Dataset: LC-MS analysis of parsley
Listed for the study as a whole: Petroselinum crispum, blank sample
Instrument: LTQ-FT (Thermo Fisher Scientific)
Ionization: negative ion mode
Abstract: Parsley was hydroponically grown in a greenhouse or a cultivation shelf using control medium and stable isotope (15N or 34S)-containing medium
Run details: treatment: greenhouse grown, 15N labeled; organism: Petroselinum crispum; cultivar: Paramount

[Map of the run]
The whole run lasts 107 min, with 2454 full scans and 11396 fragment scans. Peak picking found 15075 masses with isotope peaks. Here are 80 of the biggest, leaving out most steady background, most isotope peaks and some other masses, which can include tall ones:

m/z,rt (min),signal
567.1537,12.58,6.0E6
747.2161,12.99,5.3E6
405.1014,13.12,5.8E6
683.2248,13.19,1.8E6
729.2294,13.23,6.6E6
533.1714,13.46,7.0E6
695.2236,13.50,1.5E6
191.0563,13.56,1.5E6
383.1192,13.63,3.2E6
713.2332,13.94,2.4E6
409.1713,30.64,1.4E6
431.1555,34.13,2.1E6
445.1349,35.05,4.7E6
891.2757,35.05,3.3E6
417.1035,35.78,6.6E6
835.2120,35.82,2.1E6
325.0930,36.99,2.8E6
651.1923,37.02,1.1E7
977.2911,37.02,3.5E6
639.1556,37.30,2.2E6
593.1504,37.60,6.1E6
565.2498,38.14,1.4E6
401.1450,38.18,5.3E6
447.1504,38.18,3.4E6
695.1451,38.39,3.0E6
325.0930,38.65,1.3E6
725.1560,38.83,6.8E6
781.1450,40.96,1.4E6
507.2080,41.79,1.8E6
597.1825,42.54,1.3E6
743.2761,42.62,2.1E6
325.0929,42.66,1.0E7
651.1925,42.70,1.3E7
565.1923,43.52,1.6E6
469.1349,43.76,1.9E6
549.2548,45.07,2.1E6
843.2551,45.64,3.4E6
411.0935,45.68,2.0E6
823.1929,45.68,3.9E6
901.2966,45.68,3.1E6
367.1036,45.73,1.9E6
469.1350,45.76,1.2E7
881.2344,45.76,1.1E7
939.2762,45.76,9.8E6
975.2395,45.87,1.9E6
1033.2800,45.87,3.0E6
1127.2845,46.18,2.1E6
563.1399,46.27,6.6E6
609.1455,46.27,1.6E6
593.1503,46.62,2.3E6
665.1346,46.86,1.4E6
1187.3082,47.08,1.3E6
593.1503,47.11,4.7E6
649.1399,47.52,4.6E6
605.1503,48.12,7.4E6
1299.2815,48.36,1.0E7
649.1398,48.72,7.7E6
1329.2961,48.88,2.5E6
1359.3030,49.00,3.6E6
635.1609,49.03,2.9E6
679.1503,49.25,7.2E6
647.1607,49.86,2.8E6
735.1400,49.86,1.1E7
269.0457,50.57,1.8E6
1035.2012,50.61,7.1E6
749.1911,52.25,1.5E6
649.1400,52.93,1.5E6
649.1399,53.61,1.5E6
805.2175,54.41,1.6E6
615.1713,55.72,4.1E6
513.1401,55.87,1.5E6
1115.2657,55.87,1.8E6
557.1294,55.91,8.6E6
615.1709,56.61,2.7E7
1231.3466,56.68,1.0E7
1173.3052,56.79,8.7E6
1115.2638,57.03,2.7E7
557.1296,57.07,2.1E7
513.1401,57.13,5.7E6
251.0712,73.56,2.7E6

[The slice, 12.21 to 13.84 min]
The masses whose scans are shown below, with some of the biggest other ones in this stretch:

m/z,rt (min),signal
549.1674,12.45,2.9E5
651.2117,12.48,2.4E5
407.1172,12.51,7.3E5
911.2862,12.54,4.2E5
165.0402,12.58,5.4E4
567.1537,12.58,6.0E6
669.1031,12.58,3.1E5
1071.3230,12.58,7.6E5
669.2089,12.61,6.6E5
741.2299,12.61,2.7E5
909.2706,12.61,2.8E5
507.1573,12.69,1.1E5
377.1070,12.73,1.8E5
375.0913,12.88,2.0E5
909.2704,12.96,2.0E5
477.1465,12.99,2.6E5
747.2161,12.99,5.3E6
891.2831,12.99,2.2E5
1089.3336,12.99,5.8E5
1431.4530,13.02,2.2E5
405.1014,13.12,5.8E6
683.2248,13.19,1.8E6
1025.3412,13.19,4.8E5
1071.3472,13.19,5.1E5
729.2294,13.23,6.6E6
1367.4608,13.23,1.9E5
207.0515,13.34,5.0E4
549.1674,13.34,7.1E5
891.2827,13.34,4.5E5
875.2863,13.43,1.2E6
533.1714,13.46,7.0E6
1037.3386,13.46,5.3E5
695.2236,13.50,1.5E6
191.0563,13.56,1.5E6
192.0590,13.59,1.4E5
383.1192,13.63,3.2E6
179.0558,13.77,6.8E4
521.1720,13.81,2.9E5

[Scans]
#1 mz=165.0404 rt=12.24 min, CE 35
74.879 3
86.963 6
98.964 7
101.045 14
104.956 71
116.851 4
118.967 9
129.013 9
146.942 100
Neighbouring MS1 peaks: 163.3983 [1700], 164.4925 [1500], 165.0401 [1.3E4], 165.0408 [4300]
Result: Ion formula probably C5H9O6-. Much of the strong signal is not assigned to this ion.

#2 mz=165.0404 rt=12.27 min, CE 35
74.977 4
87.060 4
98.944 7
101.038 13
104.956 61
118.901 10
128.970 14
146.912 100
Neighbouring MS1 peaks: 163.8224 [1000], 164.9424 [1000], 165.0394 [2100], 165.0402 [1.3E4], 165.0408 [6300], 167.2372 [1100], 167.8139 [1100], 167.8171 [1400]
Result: Ion formula probably C5H9O6-. A better scan would help confirm this. Much of the strong signal is not assigned to this ion.

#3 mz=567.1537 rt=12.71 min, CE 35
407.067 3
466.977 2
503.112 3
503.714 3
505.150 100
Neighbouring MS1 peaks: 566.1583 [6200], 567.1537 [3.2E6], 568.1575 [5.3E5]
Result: Formula candidates: C28H28N2O9P- 0.43.

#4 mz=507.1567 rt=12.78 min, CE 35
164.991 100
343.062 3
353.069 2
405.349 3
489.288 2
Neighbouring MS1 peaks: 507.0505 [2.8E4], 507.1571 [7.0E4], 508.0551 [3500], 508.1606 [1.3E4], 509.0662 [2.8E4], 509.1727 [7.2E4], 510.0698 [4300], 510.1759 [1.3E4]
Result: Formula candidates: C22H29N4O6P2- 0.28.

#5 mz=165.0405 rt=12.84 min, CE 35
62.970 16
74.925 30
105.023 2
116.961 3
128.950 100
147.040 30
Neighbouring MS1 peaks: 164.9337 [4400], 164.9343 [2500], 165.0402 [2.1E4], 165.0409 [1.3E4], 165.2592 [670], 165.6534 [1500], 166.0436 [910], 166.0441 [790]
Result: Ion formula probably C5H9O6-. Much of the strong signal is not assigned to this ion. The spectrum may be mixed.

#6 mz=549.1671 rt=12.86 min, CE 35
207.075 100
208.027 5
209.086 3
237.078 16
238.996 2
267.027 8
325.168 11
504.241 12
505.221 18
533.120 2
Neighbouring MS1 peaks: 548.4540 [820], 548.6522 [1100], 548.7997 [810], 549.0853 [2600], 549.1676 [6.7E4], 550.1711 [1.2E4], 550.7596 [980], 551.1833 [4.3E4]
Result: Ion formula probably C19H33O18-. A better scan would help confirm this. Much of the strong signal is not assigned to this ion.

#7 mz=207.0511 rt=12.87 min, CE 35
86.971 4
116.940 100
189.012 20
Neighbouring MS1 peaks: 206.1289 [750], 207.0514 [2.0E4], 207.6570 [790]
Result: Ion formula probably C7H11O7-. A better scan would help confirm this. Much of the strong signal is not assigned to this ion.

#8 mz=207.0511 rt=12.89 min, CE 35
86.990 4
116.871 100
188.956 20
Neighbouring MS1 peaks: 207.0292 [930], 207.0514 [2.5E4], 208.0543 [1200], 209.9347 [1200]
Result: Ion formula probably C7H11O7-. A better scan would help confirm this. Much of the strong signal is not assigned to this ion.

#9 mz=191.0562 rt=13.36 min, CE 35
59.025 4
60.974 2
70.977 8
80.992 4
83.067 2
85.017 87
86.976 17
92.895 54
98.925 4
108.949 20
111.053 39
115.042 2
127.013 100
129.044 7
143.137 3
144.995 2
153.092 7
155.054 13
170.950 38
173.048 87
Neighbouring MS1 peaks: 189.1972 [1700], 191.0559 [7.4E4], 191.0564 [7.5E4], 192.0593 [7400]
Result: Ion formula probably C7H11O6-. A better scan would help confirm this. Much of the strong signal is not assigned to this ion. The spectrum may be mixed.

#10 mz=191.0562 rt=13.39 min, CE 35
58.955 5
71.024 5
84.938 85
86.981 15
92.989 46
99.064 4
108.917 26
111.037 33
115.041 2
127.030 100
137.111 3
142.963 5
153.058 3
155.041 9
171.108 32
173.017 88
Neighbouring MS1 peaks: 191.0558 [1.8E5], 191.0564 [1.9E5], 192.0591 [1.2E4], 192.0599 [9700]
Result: Ion formula probably C7H11O6-. Much of the strong signal is not assigned to this ion. The spectrum may be mixed.

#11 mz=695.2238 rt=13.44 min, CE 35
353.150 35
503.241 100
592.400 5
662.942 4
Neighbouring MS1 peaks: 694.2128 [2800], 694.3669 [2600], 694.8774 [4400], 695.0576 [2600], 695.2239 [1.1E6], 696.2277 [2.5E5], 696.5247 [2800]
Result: Formula candidates: C29H45O15P2- 0.74. If right, neutral C29H46O15P2, [M-H]-. Assuming C29H45O15P2-: assigned product ions: 503.241 C24H40O9P-, 353.150 C11H31O8P2-.

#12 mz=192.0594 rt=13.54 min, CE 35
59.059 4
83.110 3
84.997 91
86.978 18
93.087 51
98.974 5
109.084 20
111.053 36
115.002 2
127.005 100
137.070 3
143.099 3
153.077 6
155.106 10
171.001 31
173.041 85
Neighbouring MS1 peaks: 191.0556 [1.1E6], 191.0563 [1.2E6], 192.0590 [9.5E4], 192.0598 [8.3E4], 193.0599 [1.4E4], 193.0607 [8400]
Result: Ion formula probably C7H11O6-. What was isolated is the M+1 isotope of that ion. The spectrum may be mixed.

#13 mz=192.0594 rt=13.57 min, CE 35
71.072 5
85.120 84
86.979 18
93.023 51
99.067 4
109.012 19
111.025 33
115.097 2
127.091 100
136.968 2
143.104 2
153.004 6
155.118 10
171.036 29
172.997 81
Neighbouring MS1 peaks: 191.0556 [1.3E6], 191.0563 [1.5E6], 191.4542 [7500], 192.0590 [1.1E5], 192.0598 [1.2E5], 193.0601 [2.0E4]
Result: Ion formula probably C7H11O6-. What was isolated is the M+1 isotope of that ion. The spectrum may be mixed.

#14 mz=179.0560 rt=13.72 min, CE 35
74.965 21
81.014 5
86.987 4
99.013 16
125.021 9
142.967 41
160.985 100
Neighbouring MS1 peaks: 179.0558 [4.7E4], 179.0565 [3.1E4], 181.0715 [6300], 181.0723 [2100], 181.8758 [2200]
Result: Ion formula probably C6H11O6-. Much of the strong signal is not assigned to this ion.

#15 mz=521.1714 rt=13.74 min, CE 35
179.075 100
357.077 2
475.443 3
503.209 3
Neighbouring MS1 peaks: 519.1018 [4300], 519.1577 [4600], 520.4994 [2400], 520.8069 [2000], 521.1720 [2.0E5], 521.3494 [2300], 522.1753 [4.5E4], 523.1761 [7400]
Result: Formula candidates: C23H29N4O8S- 0.20.

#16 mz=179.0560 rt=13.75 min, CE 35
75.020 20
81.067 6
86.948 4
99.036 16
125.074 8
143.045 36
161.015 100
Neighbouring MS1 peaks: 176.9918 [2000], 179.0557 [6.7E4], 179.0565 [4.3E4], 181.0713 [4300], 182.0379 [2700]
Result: Ion formula probably C6H11O6-. Much of the strong signal is not assigned to this ion.

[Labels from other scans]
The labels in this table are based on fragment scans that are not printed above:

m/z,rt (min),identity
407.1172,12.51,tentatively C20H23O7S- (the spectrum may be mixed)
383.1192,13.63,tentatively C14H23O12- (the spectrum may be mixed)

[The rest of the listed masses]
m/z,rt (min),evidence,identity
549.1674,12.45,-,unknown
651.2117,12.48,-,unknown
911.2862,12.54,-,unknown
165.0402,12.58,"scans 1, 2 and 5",tentatively C5H9O6- (the spectrum may be mixed)
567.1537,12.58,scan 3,unknown
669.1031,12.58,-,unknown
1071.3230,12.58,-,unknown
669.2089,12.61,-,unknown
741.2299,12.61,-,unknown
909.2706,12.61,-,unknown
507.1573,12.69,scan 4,unknown
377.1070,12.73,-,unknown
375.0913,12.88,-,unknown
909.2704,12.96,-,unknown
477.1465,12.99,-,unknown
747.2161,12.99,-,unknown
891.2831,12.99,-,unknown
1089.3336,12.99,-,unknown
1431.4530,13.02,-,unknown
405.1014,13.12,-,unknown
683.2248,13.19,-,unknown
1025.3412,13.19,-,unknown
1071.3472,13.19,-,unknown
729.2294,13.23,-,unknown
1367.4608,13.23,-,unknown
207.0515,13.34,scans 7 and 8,tentatively C7H11O7- (the spectrum may be mixed)
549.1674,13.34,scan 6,tentatively C19H33O18- (the spectrum may be mixed)
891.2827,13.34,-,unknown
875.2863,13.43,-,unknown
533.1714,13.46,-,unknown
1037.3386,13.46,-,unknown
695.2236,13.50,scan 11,unknown
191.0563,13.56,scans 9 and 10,tentatively C7H11O6- (the spectrum may be mixed)
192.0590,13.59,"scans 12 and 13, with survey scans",probably an isotope peak of 191.0556
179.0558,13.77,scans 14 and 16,tentatively C6H11O6- (the spectrum may be mixed)
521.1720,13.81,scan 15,unknown